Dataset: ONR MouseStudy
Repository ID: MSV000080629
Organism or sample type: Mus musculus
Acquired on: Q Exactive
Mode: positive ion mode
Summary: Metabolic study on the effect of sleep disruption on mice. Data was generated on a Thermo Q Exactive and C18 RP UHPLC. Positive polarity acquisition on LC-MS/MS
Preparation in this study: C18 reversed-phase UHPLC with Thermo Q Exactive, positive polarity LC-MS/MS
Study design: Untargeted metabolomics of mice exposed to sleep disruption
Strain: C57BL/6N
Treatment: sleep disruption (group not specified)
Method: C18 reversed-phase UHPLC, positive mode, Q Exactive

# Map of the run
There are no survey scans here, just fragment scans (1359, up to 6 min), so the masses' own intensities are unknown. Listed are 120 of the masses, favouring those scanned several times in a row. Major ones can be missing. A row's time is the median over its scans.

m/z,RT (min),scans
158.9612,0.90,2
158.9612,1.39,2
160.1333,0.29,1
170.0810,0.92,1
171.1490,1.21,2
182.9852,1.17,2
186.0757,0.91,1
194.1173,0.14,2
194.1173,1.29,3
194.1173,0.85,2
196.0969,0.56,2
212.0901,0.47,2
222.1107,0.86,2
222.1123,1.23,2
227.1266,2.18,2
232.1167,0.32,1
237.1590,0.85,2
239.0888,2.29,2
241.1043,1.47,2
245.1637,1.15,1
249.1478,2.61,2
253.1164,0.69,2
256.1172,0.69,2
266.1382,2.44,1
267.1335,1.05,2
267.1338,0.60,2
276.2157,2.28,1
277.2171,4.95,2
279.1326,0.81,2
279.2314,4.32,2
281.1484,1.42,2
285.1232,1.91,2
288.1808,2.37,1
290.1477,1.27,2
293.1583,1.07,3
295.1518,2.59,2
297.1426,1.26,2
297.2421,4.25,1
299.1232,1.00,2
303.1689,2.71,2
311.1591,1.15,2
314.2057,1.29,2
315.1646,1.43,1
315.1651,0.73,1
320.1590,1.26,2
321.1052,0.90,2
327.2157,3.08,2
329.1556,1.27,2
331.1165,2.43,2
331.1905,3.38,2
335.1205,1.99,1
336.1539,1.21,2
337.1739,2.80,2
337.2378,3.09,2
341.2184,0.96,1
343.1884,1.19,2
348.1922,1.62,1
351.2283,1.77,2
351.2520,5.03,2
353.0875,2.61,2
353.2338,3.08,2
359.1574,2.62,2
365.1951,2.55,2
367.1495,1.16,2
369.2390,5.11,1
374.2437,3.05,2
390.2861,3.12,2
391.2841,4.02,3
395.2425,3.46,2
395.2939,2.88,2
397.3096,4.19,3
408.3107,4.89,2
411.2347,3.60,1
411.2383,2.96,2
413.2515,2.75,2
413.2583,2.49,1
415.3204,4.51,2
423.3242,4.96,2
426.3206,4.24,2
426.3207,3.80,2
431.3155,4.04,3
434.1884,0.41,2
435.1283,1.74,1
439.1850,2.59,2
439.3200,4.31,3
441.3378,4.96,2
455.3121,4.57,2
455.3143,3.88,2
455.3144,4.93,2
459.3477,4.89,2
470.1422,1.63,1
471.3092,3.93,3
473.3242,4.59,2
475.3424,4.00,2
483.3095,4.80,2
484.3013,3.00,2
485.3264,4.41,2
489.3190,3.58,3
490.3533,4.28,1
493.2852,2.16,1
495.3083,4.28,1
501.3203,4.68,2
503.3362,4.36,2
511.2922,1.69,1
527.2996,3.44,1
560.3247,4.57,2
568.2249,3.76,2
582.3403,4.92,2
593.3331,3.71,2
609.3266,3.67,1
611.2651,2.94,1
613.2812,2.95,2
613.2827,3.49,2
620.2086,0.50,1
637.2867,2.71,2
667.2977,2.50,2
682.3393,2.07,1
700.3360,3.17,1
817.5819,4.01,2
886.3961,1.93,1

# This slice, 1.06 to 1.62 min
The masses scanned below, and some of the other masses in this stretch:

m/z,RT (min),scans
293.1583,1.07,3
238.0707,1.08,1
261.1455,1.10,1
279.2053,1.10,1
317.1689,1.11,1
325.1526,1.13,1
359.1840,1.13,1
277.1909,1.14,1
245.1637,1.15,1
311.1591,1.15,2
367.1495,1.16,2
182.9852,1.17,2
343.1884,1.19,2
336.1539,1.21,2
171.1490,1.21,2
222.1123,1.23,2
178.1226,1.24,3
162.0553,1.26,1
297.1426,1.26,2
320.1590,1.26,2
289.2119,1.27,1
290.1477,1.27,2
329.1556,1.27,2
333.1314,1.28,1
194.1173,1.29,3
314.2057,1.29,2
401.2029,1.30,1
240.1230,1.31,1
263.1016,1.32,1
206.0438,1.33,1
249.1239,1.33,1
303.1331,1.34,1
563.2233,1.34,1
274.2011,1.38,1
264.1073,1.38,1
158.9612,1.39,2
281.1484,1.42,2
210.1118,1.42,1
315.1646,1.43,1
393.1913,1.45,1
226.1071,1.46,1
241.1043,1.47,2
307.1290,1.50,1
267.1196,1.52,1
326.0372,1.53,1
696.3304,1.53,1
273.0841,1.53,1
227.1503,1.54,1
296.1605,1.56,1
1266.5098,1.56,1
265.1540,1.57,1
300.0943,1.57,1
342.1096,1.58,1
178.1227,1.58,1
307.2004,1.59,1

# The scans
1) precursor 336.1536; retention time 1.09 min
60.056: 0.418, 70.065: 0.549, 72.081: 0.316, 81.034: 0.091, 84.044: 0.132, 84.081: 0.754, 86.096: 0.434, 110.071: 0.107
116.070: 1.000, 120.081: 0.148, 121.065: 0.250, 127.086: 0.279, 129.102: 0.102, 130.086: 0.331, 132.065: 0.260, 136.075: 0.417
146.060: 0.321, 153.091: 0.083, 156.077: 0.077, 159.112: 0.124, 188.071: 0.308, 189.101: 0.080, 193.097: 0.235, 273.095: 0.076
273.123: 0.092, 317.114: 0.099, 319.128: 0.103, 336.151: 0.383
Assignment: Ion C16H22N3O5+, likely [M+H]+ of C16H21N3O5; structure open. Likely class: Carboxylic acids and derivatives.
Fragment ions: 70.065 = C4H8N+; 72.081 = C4H10N+; 81.034 = C5H5O+; 84.044 = C4H6NO+; 84.081 = C5H10N+; 86.096 = C5H12N+; 110.071 = C5H8N3+; 116.070 = C5H10NO2+; 120.081 = C8H10N+; 121.065 = C8H9O+; 127.086 = C6H11N2O+; 129.102 = C6H13N2O+; 130.086 = C6H12NO2+; 132.065 = C5H10NO3+; 136.075 = C8H10NO+; 146.060 = C9H8NO+; 153.091 = C9H13O2+; 156.077 = C6H10N3O2+; 159.112 = C7H15N2O2+; 188.071 = C11H10NO2+; 189.101 = C11H13N2O+; 193.097 = C10H13N2O2+; 273.123 = C15H17N2O3+; 319.128 = C16H19N2O5+; 336.151 = precursor
Structure candidates for C16H21N3O5 [M+H]+, most likely first: Gly-Tyr-Pro, NCC(=O)NC(Cc1ccc(O)cc1)C(=O)N1CCCC1C(=O)O, p=48%; not listed, p=52%

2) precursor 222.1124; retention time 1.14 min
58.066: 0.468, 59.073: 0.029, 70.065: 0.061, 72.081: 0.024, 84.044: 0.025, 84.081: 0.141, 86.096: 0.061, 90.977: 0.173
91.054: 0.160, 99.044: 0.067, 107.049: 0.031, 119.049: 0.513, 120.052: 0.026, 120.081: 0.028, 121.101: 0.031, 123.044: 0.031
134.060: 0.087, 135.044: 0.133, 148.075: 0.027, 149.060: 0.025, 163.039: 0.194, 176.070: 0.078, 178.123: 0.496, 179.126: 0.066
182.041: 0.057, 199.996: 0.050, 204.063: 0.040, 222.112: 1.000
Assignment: Ion formula C12H16NO3+; adduct and structure open.
Fragment ions: 58.066 = C3H8N+; 70.065 = C4H8N+; 72.081 = C4H10N+; 84.044 = C4H6NO+; 84.081 = C5H10N+; 86.096 = C5H12N+; 91.054 = C7H7+; 99.044 = C5H7O2+; 107.049 = C7H7O+; 119.049 = C8H7O+; 120.081 = C8H10N+; 123.044 = C7H7O2+; 134.060 = C8H8NO+; 135.044 = C8H7O2+; 148.075 = C9H10NO+; 149.060 = C9H9O2+; 163.039 = C9H7O3+; 176.070 = C10H10NO2+; 178.123 = C11H16NO+; 222.112 = precursor
Structure candidates for C12H16NO3 [M]+, most likely first: C[N+](C)(C)CC(=O)c1ccc(C(=O)O)cc1 (in silico), p=9%; C[N+](C)(C)C(C(=O)O)C(=O)c1ccccc1 (in silico), p=7%; not listed, p=84%

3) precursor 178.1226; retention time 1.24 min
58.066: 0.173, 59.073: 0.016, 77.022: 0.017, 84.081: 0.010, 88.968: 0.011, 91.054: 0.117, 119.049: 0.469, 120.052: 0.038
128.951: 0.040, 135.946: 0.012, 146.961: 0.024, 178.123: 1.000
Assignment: Ion formula C11H16NO+; adduct and structure open.
Fragment ions: 58.066 = C3H8N+; 91.054 = C7H7+; 119.049 = C8H7O+; 178.123 = precursor
Structure candidates for C11H16NO [M]+, most likely first: (3-formylphenyl)methyl-trimethylazanium, C[N+](C)(C)Cc1cccc(C=O)c1, p=34%; (2-formylphenyl)methyl-trimethylazanium, C[N+](C)(C)Cc1ccccc1C=O, p=27%; trimethyl(phenacyl)azanium, C[N+](C)(C)CC(=O)c1ccccc1, p=16%; (4-formylphenyl)methyl-trimethylazanium, C[N+](C)(C)Cc1ccc(C=O)cc1, p=4%; not listed, p=19%

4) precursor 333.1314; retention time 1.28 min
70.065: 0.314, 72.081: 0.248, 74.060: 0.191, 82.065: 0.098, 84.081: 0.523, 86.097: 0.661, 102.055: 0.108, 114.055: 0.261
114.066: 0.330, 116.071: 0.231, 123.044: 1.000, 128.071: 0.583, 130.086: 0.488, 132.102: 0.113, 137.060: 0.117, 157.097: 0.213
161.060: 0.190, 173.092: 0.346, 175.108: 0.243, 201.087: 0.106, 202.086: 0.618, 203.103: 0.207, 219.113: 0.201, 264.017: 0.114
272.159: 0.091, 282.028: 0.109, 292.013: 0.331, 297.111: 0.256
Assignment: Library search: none. Formula: undetermined. Losses from the precursor: 2 H2O to 297.111. By mass alone: 116.071 C5H10NO2+, 114.055 C5H8NO2+, 102.055 C4H8NO2+, 86.097 C5H12N+, 84.081 C5H10N+, 82.065 C5H8N+, 74.060 C3H8NO+, 72.081 C4H10N+, 70.065 C4H8N+. Possible markers: 86.097 (leucine or isoleucine immonium), 84.081 (lysine or pipecolate immonium), 70.065 (proline immonium).

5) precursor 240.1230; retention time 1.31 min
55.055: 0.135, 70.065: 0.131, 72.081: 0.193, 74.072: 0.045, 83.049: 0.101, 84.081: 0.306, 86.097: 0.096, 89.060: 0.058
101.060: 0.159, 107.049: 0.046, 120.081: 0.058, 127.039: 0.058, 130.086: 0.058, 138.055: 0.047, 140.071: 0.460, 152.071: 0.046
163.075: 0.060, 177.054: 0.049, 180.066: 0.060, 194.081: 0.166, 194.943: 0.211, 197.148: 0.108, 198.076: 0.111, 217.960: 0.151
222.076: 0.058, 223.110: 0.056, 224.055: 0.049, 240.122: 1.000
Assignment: Ion C12H18NO4+, likely [M+H]+ of C12H17NO4; structure open.
Fragment ions: 55.055 = C4H7+; 70.065 = C4H8N+; 72.081 = C4H10N+; 83.049 = C5H7O+; 84.081 = C5H10N+; 86.097 = C5H12N+; 89.060 = C4H9O2+; 101.060 = C5H9O2+; 107.049 = C7H7O+; 120.081 = C8H10N+; 127.039 = C6H7O3+; 130.086 = C6H12NO2+; 138.055 = C7H8NO2+; 140.071 = C7H10NO2+; 152.071 = C8H10NO2+; 163.075 = C10H11O2+; 177.054 = C10H9O3+; 180.066 = C9H10NO3+; 194.081 = C10H12NO3+; 198.076 = C9H12NO4+; 240.122 = precursor

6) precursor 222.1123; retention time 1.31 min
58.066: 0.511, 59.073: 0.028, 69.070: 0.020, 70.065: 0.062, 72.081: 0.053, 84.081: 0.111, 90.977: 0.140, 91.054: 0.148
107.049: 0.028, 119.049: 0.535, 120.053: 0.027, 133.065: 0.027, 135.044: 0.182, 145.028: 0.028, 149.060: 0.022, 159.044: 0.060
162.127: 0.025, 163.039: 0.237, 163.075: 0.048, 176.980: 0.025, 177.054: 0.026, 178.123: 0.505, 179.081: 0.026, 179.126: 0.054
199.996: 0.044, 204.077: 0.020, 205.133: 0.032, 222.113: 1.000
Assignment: Ion formula C12H16NO3+; adduct and structure open.
Fragment ions: 58.066 = C3H8N+; 70.065 = C4H8N+; 72.081 = C4H10N+; 84.081 = C5H10N+; 91.054 = C7H7+; 107.049 = C7H7O+; 119.049 = C8H7O+; 133.065 = C9H9O+; 135.044 = C8H7O2+; 145.028 = C9H5O2+; 149.060 = C9H9O2+; 159.044 = C10H7O2+; 163.039 = C9H7O3+; 163.075 = C10H11O2+; 177.054 = C10H9O3+; 178.123 = C11H16NO+; 222.113 = precursor
Structure candidates for C12H16NO3 [M]+, most likely first: C[N+](C)(C)CC(=O)c1ccc(C(=O)O)cc1 (in silico), p=9%; C[N+](C)(C)C(C(=O)O)C(=O)c1ccccc1 (in silico), p=7%; not listed, p=84%

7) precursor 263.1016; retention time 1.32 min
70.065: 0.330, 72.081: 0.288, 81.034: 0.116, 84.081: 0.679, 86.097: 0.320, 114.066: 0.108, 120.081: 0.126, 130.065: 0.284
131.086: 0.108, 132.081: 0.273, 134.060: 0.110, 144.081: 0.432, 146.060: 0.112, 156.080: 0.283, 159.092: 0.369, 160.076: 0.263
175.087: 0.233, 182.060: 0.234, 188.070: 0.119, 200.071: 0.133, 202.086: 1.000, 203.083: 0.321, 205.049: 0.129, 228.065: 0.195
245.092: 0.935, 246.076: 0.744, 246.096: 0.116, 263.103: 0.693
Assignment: Ion C13H15N2O4+, likely [M+H]+ of C13H14N2O4; structure open.
Fragment ions: 70.065 = C4H8N+; 72.081 = C4H10N+; 81.034 = C5H5O+; 84.081 = C5H10N+; 120.081 = C8H10N+; 130.065 = C9H8N+; 131.086 = C10H11+; 132.081 = C9H10N+; 134.060 = C8H8NO+; 144.081 = C10H10N+; 146.060 = C9H8NO+; 156.080 = C11H10N+; 159.092 = C10H11N2+; 160.076 = C10H10NO+; 175.087 = C10H11N2O+; 182.060 = C12H8NO+; 188.070 = C11H10NO2+; 200.071 = C12H10NO2+; 202.086 = C12H12NO2+; 203.083 = C11H11N2O2+; 205.049 = C11H9O4+; 228.065 = C13H10NO3+; 245.092 = C13H13N2O3+; 246.076 = C13H12NO4+; 263.103 = precursor

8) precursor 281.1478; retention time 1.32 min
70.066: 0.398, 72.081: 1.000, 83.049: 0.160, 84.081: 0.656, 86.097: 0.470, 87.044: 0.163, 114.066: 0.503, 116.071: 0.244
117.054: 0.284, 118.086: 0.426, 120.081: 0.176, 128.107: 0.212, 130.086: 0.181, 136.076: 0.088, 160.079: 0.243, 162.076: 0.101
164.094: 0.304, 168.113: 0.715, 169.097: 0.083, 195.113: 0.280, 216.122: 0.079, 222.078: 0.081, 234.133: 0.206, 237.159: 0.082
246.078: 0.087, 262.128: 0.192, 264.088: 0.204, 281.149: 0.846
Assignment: Tentative composition C14H21N2O4+.
Fragment ions: 70.066 = C4H8N+; 72.081 = C4H10N+; 83.049 = C5H7O+; 84.081 = C5H10N+; 86.097 = C5H12N+; 87.044 = C4H7O2+; 116.071 = C5H10NO2+; 117.054 = C5H9O3+; 118.086 = C5H12NO2+; 120.081 = C8H10N+; 128.107 = C7H14NO+; 130.086 = C6H12NO2+; 136.076 = C8H10NO+; 162.076 = C6H12NO4+; 164.094 = C9H12N2O+•; 169.097 = C8H13N2O2+; 195.113 = C10H15N2O2+; 216.122 = C10H18NO4+; 237.159 = C13H21N2O2+; 281.149 = precursor
Structure candidates for C14H20N2O4 [M+H]+, most likely first: Val-Tyr, CC(C)C(N)C(=O)NC(Cc1ccc(O)cc1)C(=O)O, p=10%; not listed, p=90%

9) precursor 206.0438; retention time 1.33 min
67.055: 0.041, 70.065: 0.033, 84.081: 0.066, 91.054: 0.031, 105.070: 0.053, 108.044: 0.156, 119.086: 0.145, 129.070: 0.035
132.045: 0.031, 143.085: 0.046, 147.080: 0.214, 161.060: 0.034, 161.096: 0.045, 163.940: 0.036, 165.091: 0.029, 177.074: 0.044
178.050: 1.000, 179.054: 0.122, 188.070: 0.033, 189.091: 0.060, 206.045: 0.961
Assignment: Likely xanthurenic acid, O=C(O)c1cc(O)c2cccc(O)c2n1 (C10H7NO4, [M+H]+).
Fragment ions: 108.044 = C6H6NO+; 178.050 = C9H8NO3+; 206.045 = precursor
Structure candidates for C10H7NO4 [M+H]+, most likely first: xanthurenic acid, O=C(O)c1cc(O)c2cccc(O)c2n1, p=89%; not listed, p=11%

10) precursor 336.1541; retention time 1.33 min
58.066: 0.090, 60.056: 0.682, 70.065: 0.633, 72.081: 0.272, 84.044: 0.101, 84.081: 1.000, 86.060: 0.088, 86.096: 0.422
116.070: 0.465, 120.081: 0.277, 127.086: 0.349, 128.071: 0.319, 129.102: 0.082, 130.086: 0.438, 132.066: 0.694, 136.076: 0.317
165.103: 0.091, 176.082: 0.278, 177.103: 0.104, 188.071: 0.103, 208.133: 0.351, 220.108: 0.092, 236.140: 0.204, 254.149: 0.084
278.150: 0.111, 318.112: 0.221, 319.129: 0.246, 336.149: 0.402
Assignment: Ion C16H22N3O5+, likely [M+H]+ of C16H21N3O5; structure open. A better scan would help confirm this.
Fragment ions: 58.066 = C3H8N+; 70.065 = C4H8N+; 72.081 = C4H10N+; 84.044 = C4H6NO+; 84.081 = C5H10N+; 86.060 = C4H8NO+; 86.096 = C5H12N+; 116.070 = C5H10NO2+; 120.081 = C8H10N+; 127.086 = C6H11N2O+; 128.071 = C6H10NO2+; 129.102 = C6H13N2O+; 130.086 = C6H12NO2+; 132.066 = C5H10NO3+; 136.076 = C8H10NO+; 165.103 = C9H13N2O+; 176.082 = C9H10N3O+; 177.103 = C10H13N2O+; 188.071 = C11H10NO2+; 208.133 = C12H18NO2+; 220.108 = C11H14N3O2+; 236.140 = C12H18N3O2+; 254.149 = C12H20N3O3+; 278.150 = C14H20N3O3+; 319.129 = C16H19N2O5+

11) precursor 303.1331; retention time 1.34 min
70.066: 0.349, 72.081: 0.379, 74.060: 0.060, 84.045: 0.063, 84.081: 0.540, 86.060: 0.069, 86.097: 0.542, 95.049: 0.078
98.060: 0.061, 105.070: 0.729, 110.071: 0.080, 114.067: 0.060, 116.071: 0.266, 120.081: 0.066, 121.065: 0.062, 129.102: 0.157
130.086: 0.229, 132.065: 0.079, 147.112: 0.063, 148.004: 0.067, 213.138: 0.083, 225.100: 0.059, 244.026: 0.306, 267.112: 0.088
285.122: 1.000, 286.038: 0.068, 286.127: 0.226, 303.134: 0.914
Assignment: Ion C16H19N2O4+, likely [M+H]+ of C16H18N2O4; structure open. A better scan would help confirm this.
Fragment ions: 70.066 = C4H8N+; 72.081 = C4H10N+; 74.060 = C3H8NO+; 84.045 = C4H6NO+; 84.081 = C5H10N+; 86.060 = C4H8NO+; 86.097 = C5H12N+; 95.049 = C6H7O+; 98.060 = C5H8NO+; 105.070 = C8H9+; 116.071 = C5H10NO2+; 120.081 = C8H10N+; 121.065 = C8H9O+; 129.102 = C6H13N2O+; 130.086 = C6H12NO2+; 132.065 = C5H10NO3+; 213.138 = C14H17N2+; 267.112 = C16H15N2O2+; 285.122 = C16H17N2O3+; 303.134 = precursor

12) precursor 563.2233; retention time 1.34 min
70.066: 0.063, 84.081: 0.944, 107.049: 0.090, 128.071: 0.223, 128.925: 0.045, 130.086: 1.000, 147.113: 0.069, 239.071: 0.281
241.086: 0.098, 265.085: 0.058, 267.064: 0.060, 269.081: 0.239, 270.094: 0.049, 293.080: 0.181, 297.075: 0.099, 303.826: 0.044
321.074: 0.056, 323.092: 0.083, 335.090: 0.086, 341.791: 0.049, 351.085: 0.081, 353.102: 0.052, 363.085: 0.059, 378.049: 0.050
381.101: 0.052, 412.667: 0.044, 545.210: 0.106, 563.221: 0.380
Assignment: Ion C27H35N2O11+, likely [M+H]+ of C27H34N2O11; structure open.
Fragment ions: 70.066 = C4H8N+; 84.081 = C5H10N+; 107.049 = C7H7O+; 128.071 = C6H10NO2+; 130.086 = C6H12NO2+; 147.113 = C6H15N2O2+; 239.071 = C15H11O3+; 241.086 = C15H13O3+; 265.085 = C17H13O3+; 267.064 = C16H11O4+; 269.081 = C16H13O4+; 293.080 = C18H13O4+; 297.075 = C17H13O5+; 321.074 = C14H13N2O7+; 323.092 = C19H15O5+; 353.102 = C20H17O6+; 545.210 = C27H33N2O10+; 563.221 = precursor

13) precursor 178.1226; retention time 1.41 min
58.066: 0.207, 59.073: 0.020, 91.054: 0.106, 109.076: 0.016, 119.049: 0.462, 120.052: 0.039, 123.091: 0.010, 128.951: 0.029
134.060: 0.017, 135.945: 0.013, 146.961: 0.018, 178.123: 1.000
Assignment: Ion formula C11H16NO+; adduct and structure open.
Fragment ions: 58.066 = C3H8N+; 91.054 = C7H7+; 119.049 = C8H7O+; 178.123 = precursor
Structure candidates for C11H16NO [M]+, most likely first: (3-formylphenyl)methyl-trimethylazanium, C[N+](C)(C)Cc1cccc(C=O)c1, p=34%; (2-formylphenyl)methyl-trimethylazanium, C[N+](C)(C)Cc1ccccc1C=O, p=27%; trimethyl(phenacyl)azanium, C[N+](C)(C)CC(=O)c1ccccc1, p=16%; (4-formylphenyl)methyl-trimethylazanium, C[N+](C)(C)Cc1ccc(C=O)cc1, p=4%; not listed, p=19%

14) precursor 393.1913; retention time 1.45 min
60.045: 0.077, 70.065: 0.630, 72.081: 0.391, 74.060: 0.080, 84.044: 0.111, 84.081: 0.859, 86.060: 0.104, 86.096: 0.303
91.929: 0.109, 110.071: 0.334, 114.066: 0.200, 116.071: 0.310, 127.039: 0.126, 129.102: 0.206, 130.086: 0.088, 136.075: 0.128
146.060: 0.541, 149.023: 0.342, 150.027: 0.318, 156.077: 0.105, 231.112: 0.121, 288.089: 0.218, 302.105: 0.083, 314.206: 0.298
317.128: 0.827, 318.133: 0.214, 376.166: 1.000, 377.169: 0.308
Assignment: Tentative composition C22H25N4O3+.
Fragment ions: 60.045 = C2H6NO+; 70.065 = C4H8N+; 72.081 = C4H10N+; 74.060 = C3H8NO+; 84.044 = C4H6NO+; 84.081 = C5H10N+; 86.060 = C4H8NO+; 86.096 = C5H12N+; 110.071 = C5H8N3+; 114.066 = C4H8N3O+; 116.071 = C5H10NO2+; 127.039 = C6H7O3+; 129.102 = C6H13N2O+; 130.086 = C6H12NO2+; 136.075 = C8H10NO+; 146.060 = C9H8NO+; 149.023 = C8H5O3+; 156.077 = C6H10N3O2+; 231.112 = C13H15N2O2+; 288.089 = C18H12N2O2+•; 317.128 = C20H17N2O2+; 376.166 = C22H22N3O3+
Structure candidates for C22H21N3O3 [M+NH4]+, most likely first: COc1ccc2[nH]c(C=C3C(=O)Nc4ccccc43)c(CCNC(C)=O)c2c1 (in silico), p=17%; not listed, p=83%

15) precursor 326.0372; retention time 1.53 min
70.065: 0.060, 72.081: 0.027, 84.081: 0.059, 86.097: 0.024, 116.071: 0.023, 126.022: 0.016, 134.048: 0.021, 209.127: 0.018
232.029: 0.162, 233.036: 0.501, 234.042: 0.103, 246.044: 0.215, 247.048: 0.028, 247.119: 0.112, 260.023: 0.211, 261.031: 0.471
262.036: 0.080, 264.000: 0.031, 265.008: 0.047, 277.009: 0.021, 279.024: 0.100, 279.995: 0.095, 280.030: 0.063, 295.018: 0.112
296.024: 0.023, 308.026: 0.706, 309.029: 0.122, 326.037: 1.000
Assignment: Likely Urothion, CSc1c(C(O)CO)sc2nc3nc(N)[nH]c(=O)c3nc12 (C11H11N5O3S2, [M+H]+).
Fragment ions: 70.065 = C4H8N+; 232.029 = C9H6N5OS+; 246.044 = C10H8N5OS+; 260.023 = C10H6N5O2S+; 261.031 = C10H7N5O2S+•; 264.000 = C9H6N5OS2+; 279.024 = C10H9N5OS2+•; 279.995 = C9H6N5O2S2+; 280.030 = C10H10N5OS2+; 295.018 = C10H9N5O2S2+•; 308.026 = C11H10N5O2S2+; 326.037 = precursor
Structure candidates for C11H11N5O3S2 [M+H]+, most likely first: Urothion, CSc1c(C(O)CO)sc2nc3nc(N)[nH]c(=O)c3nc12, p=77%; not listed, p=23%

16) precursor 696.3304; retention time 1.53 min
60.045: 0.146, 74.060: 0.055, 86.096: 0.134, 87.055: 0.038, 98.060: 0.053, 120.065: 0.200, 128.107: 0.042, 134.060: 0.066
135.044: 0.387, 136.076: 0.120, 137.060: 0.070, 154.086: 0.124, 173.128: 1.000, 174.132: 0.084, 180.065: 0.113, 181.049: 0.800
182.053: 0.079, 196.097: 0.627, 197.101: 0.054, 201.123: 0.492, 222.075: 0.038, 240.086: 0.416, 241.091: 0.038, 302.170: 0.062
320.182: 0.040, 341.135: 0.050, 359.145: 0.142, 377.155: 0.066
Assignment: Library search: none. Formula: undetermined. By mass alone: 120.065 C4H10NO3+, 86.096 C5H12N+, 74.060 C3H8NO+, 60.045 C2H6NO+.

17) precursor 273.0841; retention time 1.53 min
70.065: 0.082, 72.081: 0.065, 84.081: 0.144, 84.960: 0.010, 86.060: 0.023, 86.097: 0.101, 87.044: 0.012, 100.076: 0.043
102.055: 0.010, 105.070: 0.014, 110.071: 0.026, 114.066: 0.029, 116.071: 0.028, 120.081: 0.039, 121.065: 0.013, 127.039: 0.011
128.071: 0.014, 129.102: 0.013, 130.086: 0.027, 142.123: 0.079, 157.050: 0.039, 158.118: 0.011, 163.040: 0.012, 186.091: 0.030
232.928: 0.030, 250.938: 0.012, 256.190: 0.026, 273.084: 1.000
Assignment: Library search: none. Formula: undetermined. By mass alone: 120.081 C8H10N+, 116.071 C5H10NO2+, 105.070 C8H9+, 102.055 C4H8NO2+, 87.044 C4H7O2+, 86.097 C5H12N+, 86.060 C4H8NO+, 84.081 C5H10N+, 72.081 C4H10N+, 70.065 C4H8N+. Possible markers: 120.081 (phenylalanine immonium), 86.097 (leucine or isoleucine immonium), 84.081 (lysine or pipecolate immonium).

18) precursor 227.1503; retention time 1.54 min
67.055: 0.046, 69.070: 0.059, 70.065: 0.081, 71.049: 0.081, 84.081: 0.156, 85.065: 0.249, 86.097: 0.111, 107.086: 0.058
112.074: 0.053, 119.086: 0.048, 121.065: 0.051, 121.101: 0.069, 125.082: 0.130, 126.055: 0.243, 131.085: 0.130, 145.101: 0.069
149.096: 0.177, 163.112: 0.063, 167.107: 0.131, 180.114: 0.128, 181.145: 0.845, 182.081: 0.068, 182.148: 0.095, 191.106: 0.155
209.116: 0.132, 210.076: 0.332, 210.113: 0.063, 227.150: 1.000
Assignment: Tentative composition C10H19N4O2+.
Fragment ions: 67.055 = C5H7+; 69.070 = C5H9+; 70.065 = C4H8N+; 71.049 = C4H7O+; 84.081 = C5H10N+; 85.065 = C5H9O+; 86.097 = C5H12N+; 107.086 = C8H11+; 121.065 = C8H9O+; 125.082 = C5H9N4+; 126.055 = C6H8NO2+; 180.114 = C9H14N3O+; 181.145 = C9H17N4+; 191.106 = C10H13N3O+•; 209.116 = C10H15N3O2+•; 227.150 = precursor

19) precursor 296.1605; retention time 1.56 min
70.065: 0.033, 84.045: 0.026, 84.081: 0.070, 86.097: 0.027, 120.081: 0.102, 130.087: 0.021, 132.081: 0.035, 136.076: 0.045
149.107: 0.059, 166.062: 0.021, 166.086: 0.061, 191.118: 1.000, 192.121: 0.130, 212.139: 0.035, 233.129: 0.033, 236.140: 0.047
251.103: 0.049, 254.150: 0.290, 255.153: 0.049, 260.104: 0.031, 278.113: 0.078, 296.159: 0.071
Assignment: Tentative composition C14H22N3O4+.
Fragment ions: 84.081 = C5H10N+; 120.081 = C8H10N+; 136.076 = C8H10NO+; 149.107 = C9H13N2+; 166.086 = C9H12NO2+; 191.118 = C11H15N2O+; 236.140 = C12H18N3O2+; 251.103 = C12H15N2O4+; 254.150 = C12H20N3O3+; 296.159 = precursor
Structure candidates for C14H18N2O4 [M+NH4]+, most likely first: 2-(2-acetamidopropanoylamino)-3-phenylpropanoic acid, CC(=O)NC(C)C(=O)NC(Cc1ccccc1)C(=O)O, p=15%; not listed, p=85%

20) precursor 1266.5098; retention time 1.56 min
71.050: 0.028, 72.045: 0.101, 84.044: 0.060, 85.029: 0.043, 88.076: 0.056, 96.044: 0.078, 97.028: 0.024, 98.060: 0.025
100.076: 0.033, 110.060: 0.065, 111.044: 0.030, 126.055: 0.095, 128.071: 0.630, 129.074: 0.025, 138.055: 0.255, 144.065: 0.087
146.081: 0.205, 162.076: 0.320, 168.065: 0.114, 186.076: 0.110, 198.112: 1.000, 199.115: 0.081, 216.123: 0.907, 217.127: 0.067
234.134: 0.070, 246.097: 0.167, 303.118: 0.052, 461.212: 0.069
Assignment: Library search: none. Formula: undetermined. By mass alone: 146.081 C6H12NO3+, 144.065 C6H10NO3+, 88.076 C4H10NO+, 84.044 C4H6NO+, 72.045 C3H6NO+.

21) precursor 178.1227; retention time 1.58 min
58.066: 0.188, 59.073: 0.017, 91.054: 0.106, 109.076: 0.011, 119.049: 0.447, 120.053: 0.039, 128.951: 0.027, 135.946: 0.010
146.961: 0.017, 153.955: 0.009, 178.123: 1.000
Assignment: Ion formula C11H16NO+; adduct and structure open.
Fragment ions: 58.066 = C3H8N+; 91.054 = C7H7+; 119.049 = C8H7O+; 178.123 = precursor
Structure candidates for C11H16NO [M]+, most likely first: (3-formylphenyl)methyl-trimethylazanium, C[N+](C)(C)Cc1cccc(C=O)c1, p=34%; (2-formylphenyl)methyl-trimethylazanium, C[N+](C)(C)Cc1ccccc1C=O, p=27%; trimethyl(phenacyl)azanium, C[N+](C)(C)CC(=O)c1ccccc1, p=16%; (4-formylphenyl)methyl-trimethylazanium, C[N+](C)(C)Cc1ccc(C=O)cc1, p=4%; not listed, p=19%

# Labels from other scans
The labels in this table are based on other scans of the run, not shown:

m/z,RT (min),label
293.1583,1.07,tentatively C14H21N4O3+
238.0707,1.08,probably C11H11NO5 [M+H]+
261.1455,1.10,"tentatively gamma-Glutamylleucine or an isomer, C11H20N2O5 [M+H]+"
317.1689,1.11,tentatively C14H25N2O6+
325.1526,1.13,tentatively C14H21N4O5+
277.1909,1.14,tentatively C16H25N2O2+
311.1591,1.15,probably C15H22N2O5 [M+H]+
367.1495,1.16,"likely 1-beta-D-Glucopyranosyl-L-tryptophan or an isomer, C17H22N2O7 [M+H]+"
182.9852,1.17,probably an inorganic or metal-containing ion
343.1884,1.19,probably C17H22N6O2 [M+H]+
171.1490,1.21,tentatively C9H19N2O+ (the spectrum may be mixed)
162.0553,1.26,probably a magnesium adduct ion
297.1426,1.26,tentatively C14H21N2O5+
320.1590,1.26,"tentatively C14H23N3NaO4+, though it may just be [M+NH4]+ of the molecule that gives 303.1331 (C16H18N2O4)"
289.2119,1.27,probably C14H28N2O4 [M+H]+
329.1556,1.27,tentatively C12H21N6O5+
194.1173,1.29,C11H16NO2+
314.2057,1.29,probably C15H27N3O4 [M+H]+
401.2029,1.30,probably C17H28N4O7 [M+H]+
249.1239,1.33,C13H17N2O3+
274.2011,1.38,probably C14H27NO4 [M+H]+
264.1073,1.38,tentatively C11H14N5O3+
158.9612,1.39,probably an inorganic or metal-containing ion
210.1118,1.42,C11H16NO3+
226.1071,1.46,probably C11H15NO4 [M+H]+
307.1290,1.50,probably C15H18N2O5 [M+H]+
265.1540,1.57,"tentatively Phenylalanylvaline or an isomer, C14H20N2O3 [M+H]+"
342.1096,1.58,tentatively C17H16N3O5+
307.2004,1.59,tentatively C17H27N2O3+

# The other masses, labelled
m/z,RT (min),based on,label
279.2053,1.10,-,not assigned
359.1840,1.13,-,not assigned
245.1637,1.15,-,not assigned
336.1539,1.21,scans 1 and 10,probably C16H21N3O5 [M+H]+
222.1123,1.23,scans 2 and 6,C12H16NO3+
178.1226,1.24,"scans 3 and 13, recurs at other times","C11H16NO+ (perhaps background, or a peak's tail)"
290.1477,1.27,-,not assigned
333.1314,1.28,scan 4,not assigned
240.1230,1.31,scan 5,probably C12H17NO4 [M+H]+
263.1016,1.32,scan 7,probably C13H14N2O4 [M+H]+
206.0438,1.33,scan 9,"likely xanthurenic acid, C10H7NO4 [M+H]+"
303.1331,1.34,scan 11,probably C16H18N2O4 [M+H]+
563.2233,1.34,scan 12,probably C27H34N2O11 [M+H]+
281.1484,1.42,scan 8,tentatively C14H21N2O4+
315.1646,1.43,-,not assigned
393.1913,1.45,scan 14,tentatively C22H25N4O3+
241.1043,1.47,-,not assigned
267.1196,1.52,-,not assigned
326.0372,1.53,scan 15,"likely Urothion, C11H11N5O3S2 [M+H]+"
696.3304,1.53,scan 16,not assigned
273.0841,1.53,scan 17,not assigned
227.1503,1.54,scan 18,tentatively C10H19N4O2+
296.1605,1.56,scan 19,tentatively C14H22N3O4+
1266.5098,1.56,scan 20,not assigned
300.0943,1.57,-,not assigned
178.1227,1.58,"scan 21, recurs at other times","C11H16NO+ (perhaps background, or a peak's tail)"